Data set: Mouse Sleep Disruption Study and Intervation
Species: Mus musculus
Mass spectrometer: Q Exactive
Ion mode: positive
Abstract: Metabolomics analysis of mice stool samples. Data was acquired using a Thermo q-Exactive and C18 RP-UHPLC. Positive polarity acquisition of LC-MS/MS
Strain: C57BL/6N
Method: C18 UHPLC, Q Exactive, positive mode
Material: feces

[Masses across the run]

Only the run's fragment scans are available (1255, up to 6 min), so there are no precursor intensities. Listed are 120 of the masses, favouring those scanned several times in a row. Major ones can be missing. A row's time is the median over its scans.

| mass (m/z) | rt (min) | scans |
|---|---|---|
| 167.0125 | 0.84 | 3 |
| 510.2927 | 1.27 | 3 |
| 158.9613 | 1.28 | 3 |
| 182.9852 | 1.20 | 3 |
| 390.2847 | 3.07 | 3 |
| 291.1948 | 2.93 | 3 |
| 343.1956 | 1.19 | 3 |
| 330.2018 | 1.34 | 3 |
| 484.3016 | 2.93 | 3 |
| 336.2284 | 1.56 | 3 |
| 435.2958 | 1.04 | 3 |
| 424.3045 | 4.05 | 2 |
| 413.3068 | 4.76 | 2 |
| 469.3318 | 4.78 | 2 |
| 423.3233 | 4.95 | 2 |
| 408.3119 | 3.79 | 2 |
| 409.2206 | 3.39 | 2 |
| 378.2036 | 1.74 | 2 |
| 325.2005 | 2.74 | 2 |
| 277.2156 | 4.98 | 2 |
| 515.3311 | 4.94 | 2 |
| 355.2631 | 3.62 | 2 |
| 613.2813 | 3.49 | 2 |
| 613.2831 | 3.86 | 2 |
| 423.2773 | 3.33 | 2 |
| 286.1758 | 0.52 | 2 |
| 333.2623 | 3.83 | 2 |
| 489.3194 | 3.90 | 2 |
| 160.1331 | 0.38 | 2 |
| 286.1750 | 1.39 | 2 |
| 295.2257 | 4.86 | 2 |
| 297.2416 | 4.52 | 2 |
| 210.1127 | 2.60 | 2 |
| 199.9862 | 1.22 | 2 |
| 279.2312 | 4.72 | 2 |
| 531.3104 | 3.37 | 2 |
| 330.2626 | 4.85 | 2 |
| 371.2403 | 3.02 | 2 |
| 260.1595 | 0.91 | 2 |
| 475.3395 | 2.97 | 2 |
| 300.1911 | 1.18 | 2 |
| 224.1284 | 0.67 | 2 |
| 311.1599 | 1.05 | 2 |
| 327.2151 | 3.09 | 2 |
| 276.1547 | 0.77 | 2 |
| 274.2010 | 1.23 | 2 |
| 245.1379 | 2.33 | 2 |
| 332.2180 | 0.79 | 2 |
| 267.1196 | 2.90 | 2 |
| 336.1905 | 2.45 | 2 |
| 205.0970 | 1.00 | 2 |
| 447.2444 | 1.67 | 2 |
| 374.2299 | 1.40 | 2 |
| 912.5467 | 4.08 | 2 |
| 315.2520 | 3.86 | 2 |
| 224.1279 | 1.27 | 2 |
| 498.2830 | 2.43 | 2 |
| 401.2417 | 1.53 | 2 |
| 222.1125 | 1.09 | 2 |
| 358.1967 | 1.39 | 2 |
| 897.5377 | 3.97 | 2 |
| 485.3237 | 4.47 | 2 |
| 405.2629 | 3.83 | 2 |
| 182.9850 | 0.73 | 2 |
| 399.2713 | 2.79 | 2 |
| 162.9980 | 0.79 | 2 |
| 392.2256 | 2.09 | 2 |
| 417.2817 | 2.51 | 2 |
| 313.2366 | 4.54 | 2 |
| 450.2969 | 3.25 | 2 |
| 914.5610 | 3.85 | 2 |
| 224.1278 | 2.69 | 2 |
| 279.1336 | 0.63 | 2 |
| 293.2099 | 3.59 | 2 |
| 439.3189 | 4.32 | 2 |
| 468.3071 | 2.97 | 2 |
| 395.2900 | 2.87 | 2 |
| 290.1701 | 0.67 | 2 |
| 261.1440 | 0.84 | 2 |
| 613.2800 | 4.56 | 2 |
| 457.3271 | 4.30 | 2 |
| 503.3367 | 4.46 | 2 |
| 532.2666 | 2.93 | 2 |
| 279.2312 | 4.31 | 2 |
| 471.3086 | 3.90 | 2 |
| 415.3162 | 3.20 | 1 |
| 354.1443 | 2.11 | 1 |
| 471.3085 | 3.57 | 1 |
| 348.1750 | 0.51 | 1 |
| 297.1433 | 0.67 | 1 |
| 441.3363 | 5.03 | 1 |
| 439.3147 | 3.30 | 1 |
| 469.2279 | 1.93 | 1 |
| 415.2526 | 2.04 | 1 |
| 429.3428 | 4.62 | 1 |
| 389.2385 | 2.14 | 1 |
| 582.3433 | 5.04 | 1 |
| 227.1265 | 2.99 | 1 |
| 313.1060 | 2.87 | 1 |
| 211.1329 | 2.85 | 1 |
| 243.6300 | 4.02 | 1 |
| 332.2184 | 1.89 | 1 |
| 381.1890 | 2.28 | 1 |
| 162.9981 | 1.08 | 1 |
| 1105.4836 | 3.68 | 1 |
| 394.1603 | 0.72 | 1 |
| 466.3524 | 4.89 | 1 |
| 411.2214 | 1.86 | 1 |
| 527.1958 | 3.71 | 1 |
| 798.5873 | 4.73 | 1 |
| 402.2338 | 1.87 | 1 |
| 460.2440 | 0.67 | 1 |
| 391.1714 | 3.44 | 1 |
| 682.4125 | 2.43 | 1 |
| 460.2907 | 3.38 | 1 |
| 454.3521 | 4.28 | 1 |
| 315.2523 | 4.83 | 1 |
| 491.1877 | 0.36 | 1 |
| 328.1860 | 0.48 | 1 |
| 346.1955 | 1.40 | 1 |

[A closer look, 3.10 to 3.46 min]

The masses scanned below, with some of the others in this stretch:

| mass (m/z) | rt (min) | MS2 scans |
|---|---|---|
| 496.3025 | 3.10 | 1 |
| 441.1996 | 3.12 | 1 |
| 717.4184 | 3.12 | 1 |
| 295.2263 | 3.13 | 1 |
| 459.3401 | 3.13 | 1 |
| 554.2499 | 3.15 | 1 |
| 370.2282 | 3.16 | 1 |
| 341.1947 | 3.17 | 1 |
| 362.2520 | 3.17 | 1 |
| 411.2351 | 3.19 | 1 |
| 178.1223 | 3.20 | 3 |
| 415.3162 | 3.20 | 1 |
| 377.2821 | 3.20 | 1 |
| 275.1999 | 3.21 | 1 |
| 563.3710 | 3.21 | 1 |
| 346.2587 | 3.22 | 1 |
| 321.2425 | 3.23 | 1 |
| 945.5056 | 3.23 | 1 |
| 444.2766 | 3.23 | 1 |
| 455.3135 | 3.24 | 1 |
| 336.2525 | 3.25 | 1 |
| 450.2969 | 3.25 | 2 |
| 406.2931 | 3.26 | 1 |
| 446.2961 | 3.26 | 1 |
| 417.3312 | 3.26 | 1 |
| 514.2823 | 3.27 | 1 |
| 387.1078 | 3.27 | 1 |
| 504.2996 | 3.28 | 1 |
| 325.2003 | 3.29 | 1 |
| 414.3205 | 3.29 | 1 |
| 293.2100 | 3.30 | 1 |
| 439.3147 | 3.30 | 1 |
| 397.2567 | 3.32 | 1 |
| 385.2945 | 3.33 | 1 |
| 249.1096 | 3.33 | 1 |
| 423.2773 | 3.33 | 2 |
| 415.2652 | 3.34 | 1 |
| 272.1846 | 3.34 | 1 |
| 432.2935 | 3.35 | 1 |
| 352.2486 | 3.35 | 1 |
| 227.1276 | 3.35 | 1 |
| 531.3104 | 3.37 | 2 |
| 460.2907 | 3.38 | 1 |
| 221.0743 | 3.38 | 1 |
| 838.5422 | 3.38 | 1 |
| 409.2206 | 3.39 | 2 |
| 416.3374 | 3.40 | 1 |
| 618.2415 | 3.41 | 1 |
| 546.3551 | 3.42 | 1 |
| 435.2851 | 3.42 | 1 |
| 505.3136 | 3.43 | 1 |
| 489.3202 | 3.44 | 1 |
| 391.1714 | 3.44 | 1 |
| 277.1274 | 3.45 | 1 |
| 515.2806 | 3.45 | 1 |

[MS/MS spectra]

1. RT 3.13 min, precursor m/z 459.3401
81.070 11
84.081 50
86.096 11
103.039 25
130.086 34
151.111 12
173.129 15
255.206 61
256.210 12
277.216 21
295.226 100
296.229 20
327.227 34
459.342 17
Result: Likely formula C24H46N2O6 ([M+H]+, ion C24H47N2O6+). Likely class: Carboxylic acids and derivatives.

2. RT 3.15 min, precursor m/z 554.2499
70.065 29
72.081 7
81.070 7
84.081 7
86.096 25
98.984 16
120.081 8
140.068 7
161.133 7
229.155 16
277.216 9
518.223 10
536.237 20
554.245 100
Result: Fragments with one fitting formula: 120.081 C8H10N+, 86.096 C5H12N+, 81.070 C6H9+, 72.081 C4H10N+, 70.065 C4H8N+.

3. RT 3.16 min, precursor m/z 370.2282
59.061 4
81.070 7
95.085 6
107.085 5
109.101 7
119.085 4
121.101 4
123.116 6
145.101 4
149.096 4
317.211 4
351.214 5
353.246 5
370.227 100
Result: Fragments with one fitting formula: 123.116 C9H15+, 109.101 C8H13+, 107.085 C8H11+, 95.085 C7H11+, 81.070 C6H9+.

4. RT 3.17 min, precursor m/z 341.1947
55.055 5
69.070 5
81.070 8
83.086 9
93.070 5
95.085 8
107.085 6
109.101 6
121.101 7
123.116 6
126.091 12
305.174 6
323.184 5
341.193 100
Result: Neutral losses: H2O to 323.184, 2 H2O to 305.174. Fragments with one fitting formula: 123.116 C9H15+, 107.085 C8H11+, 95.085 C7H11+, 83.086 C6H11+, 81.070 C6H9+.

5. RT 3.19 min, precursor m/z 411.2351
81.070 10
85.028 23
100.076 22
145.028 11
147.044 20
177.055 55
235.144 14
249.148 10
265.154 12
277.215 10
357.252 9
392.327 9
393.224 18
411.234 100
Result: Neutral losses: H2O to 393.224. Fragments with one fitting formula: 85.028 C4H5O2+, 81.070 C6H9+.

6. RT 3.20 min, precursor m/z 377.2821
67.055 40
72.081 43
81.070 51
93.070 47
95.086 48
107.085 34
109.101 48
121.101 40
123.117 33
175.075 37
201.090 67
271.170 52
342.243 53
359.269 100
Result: Fragments with one fitting formula: 109.101 C8H13+, 95.086 C7H11+, 93.070 C7H9+, 81.070 C6H9+, 72.081 C4H10N+.

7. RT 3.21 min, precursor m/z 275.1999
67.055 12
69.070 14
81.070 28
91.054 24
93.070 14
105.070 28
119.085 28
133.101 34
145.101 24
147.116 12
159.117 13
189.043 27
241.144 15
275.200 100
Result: Fragments with one fitting formula: 145.101 C11H13+, 133.101 C10H13+, 119.085 C9H11+, 105.070 C8H9+, 81.070 C6H9+.

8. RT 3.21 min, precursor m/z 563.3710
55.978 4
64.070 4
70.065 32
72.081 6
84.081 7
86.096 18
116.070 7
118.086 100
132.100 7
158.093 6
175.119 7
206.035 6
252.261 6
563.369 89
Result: Fragments with one fitting formula: 118.086 C5H12NO2+, 116.070 C5H10NO2+, 86.096 C5H12N+, 84.081 C5H10N+, 70.065 C4H8N+.

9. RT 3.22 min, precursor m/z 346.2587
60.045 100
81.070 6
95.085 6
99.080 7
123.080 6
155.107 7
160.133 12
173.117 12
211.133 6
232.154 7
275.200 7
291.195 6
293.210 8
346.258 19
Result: Tentative composition C18H36NO5+. This scan alone may not settle the call.

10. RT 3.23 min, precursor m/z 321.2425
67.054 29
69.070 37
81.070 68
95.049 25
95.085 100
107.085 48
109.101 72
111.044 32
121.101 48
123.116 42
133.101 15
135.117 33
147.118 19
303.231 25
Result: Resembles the [M+H]+ spectrum of FA 18:3 methyl ester (m/z 293.2475); the precursor differs by +CO. So [M+H]+ of C20H32O3. The scaffold is a hypothesis.

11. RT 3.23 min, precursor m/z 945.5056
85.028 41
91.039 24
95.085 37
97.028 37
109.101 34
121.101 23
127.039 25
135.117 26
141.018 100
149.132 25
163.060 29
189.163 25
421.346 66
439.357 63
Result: Likely formula C47H76O19 ([M+H]+, ion C47H77O19+).
Chance of each structure for C47H76O19 [M+H]+: 15% Kudzusaponin SA2, CC1(C)CC2C3=CCC4C5(C)CCC(OC6OC(C(=O)O)C(O)C(O)C6OC6OC(CO)C(O)C(O)C6O)C(C)(CO)C5CCC4(C)C3(C)CCC2(C)C(OC2OCC(O)C(O)C2O)C1O; 85% none of these

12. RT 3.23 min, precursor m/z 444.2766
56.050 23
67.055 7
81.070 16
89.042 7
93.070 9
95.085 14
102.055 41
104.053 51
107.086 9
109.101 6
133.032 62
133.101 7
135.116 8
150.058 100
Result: Fragments with one fitting formula: 102.055 C4H8NO2+, 95.085 C7H11+, 93.070 C7H9+, 81.070 C6H9+, 56.050 C3H6N+. Candidate ion formulas, none certain: C23H42NO5S+ 0.66.

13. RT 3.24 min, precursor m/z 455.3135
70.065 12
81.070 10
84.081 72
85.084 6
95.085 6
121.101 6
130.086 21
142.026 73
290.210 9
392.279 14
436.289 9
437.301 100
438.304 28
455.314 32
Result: Fragments with one fitting formula: 95.085 C7H11+, 84.081 C5H10N+, 81.070 C6H9+, 70.065 C4H8N+.

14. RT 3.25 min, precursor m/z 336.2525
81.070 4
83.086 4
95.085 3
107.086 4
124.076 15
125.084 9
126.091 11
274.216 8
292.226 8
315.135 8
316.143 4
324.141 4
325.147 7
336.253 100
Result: Likely formula C20H33NO3 ([M+H]+, ion C20H34NO3+).

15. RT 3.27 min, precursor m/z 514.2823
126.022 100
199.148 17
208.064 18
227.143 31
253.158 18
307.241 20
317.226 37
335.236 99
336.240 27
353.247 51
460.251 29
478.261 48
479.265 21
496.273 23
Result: Neutral losses: H2O to 496.273, 2 H2O to 478.261, 3 H2O to 460.251. [M+H]+ of C26H43NO7S; best candidate, uncertain: 7-oxo-taurodeoxycholate, CC(CCC(=O)NCCS(=O)(=O)O)C1CCC2C3C(=O)CC4CC(O)CCC4(C)C3CC(O)C12C. Likely class: Steroids and steroid derivatives.
Chance of each structure for C26H43NO7S [M+H]+: 53% 7-oxo-taurodeoxycholate, CC(CCC(=O)NCCS(=O)(=O)O)C1CCC2C3C(=O)CC4CC(O)CCC4(C)C3CC(O)C12C; 47% none of these

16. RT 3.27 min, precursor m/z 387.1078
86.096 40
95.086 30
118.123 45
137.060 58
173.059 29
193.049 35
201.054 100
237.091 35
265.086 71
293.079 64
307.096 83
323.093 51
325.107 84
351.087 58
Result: Neutral losses: 2 H2O to 351.087, CH2O2 + H2O to 323.093. Fragments with one fitting formula: 118.123 C6H16NO+, 95.086 C7H11+, 86.096 C5H12N+. Candidate ion formulas, none certain: C21H15N4O4+ 0.26.

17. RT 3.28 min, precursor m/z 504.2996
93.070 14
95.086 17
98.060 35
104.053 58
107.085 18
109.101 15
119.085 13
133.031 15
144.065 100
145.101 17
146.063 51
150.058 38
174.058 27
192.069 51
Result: Likely formula C25H45NO7S ([M+H]+, ion C25H46NO7S+).

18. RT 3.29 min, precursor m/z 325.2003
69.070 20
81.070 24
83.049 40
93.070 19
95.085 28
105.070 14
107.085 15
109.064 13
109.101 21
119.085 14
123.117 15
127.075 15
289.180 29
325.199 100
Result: Composition C18H29O5+; not identified further.

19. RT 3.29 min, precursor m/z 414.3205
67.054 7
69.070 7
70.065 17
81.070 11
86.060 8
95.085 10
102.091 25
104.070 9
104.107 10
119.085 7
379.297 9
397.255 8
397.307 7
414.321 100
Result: Tentative composition C23H44NO5+.

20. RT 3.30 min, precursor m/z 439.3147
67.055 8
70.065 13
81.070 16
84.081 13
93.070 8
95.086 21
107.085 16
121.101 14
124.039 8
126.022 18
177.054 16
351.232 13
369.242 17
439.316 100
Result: Composition C22H44N2NaO5+; not identified further. Another ion of the same compound would help confirm this.

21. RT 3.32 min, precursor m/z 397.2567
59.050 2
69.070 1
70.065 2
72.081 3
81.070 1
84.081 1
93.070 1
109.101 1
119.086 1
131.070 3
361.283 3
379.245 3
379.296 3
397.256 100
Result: Neutral losses: H2O to 379.245. Fragments with one fitting formula: 93.070 C7H9+, 81.070 C6H9+, 72.081 C4H10N+, 70.065 C4H8N+, 59.050 C3H7O+.

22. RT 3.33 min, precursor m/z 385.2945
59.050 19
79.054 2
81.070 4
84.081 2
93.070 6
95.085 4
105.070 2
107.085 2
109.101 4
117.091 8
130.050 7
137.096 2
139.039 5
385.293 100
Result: Fragments with one fitting formula: 130.050 C5H8NO3+, 109.101 C8H13+, 93.070 C7H9+, 81.070 C6H9+, 59.050 C3H7O+.

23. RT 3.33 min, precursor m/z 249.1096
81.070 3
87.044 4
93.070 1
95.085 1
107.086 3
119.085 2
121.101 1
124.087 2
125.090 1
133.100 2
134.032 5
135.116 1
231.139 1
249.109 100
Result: Tentative composition C12H18NaO4+. This scan alone may not settle the call.

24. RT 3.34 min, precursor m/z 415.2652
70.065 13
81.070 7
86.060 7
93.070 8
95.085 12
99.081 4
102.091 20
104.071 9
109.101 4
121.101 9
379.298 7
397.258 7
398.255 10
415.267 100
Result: Fragments with one fitting formula: 104.071 C4H10NO2+, 95.085 C7H11+, 93.070 C7H9+, 86.060 C4H8NO+, 70.065 C4H8N+.

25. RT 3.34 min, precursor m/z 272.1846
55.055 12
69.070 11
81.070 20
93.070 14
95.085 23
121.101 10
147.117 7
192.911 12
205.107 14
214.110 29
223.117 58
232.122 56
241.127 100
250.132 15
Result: Likely formula C14H22O4 ([M+NH4]+, ion C14H26NO4+). Some main peaks are unassigned, so the spectrum may be mixed.

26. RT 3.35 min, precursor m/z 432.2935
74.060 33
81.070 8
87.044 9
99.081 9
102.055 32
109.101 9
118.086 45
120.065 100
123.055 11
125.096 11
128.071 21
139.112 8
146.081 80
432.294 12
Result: Tentative composition C22H42NO7+. This scan alone may not settle the call.

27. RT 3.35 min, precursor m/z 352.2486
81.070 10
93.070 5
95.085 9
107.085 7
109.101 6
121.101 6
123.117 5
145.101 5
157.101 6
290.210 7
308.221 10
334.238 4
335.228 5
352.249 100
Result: Tentative composition C20H34NO4+.

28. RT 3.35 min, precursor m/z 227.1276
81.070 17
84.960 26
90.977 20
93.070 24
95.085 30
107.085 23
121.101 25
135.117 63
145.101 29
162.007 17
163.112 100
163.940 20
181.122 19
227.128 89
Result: Neutral losses: CH2O2 to 181.122, CH2O2 + H2O to 163.112, C5H8O4 to 95.085, C6H10O4 to 81.070. Likely formula C12H18O4 ([M+H]+, ion C12H19O4+).

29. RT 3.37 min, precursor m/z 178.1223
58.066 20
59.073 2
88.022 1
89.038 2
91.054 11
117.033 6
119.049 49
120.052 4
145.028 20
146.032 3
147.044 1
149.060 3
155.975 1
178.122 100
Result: Neutral losses: C3H9N to 119.049. Likely formula C11H16NO ([M]+, ion C11H16NO+). This scan alone may not settle the call.
Chance of each structure for C11H16NO [M]+: 23% (3-formylphenyl)methyl-trimethylazanium, C[N+](C)(C)Cc1cccc(C=O)c1; 13% trimethyl(phenacyl)azanium, C[N+](C)(C)CC(=O)c1ccccc1; 8% (2-formylphenyl)methyl-trimethylazanium, C[N+](C)(C)Cc1ccccc1C=O; 3% (4-formylphenyl)methyl-trimethylazanium, C[N+](C)(C)Cc1ccc(C=O)cc1; 53% none of these

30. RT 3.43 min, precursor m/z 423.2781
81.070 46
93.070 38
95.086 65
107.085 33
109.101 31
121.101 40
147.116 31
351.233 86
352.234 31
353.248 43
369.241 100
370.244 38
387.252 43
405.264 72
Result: Fragments with one fitting formula: 109.101 C8H13+, 107.085 C8H11+, 95.086 C7H11+, 93.070 C7H9+, 81.070 C6H9+.

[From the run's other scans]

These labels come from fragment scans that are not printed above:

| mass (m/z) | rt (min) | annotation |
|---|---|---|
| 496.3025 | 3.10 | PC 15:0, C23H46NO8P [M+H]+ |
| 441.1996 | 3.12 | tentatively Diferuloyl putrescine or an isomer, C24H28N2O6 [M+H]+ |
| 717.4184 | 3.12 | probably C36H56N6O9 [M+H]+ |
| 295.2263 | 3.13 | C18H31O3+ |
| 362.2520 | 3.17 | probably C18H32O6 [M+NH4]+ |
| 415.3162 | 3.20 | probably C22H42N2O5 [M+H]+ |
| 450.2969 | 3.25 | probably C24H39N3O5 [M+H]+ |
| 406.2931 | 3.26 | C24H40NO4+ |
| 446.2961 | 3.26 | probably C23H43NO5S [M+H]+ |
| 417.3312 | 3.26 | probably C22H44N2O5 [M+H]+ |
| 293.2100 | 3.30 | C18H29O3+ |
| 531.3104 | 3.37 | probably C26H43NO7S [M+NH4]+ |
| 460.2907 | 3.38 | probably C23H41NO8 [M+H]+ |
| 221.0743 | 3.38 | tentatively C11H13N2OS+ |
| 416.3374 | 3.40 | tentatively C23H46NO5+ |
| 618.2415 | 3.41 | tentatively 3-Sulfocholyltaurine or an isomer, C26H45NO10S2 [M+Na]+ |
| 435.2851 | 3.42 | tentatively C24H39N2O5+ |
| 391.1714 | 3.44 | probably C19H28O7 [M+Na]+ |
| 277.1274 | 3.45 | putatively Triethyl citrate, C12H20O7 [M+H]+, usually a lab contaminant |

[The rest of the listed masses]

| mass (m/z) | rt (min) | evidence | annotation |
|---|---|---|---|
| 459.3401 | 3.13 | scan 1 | probably C24H46N2O6 [M+H]+ |
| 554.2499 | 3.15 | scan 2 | unassigned |
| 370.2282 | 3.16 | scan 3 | unassigned |
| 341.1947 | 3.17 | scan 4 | unassigned |
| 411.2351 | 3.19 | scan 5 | unassigned |
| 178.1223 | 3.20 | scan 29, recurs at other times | probably C11H16NO [M]+ (perhaps background, or a peak's tail) |
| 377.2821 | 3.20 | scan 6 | unassigned |
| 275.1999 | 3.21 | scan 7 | unassigned |
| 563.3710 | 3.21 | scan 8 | unassigned |
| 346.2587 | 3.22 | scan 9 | tentatively C18H36NO5+ |
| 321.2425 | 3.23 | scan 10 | probably C20H32O3 [M+H]+ |
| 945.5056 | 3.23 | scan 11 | probably C47H76O19 [M+H]+ |
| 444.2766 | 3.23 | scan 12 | unassigned |
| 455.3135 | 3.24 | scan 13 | unassigned |
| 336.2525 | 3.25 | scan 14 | probably C20H33NO3 [M+H]+ |
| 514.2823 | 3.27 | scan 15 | tentatively 7-oxo-taurodeoxycholate, C26H43NO7S [M+H]+ |
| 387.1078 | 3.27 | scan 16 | unassigned |
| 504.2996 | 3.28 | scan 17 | probably C25H45NO7S [M+H]+ |
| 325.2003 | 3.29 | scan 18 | C18H29O5+ |
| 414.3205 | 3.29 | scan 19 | tentatively C23H44NO5+ |
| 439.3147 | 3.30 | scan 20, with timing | probably [M+Na]+ of the molecule that gives 417.3312 (C22H44N2O5) |
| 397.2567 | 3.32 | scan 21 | unassigned |
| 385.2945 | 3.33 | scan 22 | unassigned |
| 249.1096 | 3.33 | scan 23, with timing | probably [M+Na]+ of the molecule that gives 227.1276 (C12H18O4) |
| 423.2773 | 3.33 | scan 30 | unassigned |
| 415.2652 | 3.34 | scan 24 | unassigned |
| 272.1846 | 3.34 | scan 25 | probably C14H22O4 [M+NH4]+ (the spectrum may be mixed) |
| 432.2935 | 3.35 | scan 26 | tentatively C22H42NO7+ |
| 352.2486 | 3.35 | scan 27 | tentatively C20H34NO4+ |
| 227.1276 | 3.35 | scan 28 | probably C12H18O4 [M+H]+ |
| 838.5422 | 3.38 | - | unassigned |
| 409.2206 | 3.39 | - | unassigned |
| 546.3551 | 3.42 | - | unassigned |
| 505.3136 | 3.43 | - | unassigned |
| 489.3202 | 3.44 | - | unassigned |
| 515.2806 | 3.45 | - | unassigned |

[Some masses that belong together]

- At 3.26 min, 2 masses probably come from one molecule, C22H44N2O5: 417.3312 [M+H]+ and 439.3147 [M+Na]+.
- At 3.35 min, 2 masses probably come from one molecule, C12H18O4: 227.1276 [M+H]+ and 249.1096 [M+Na]+.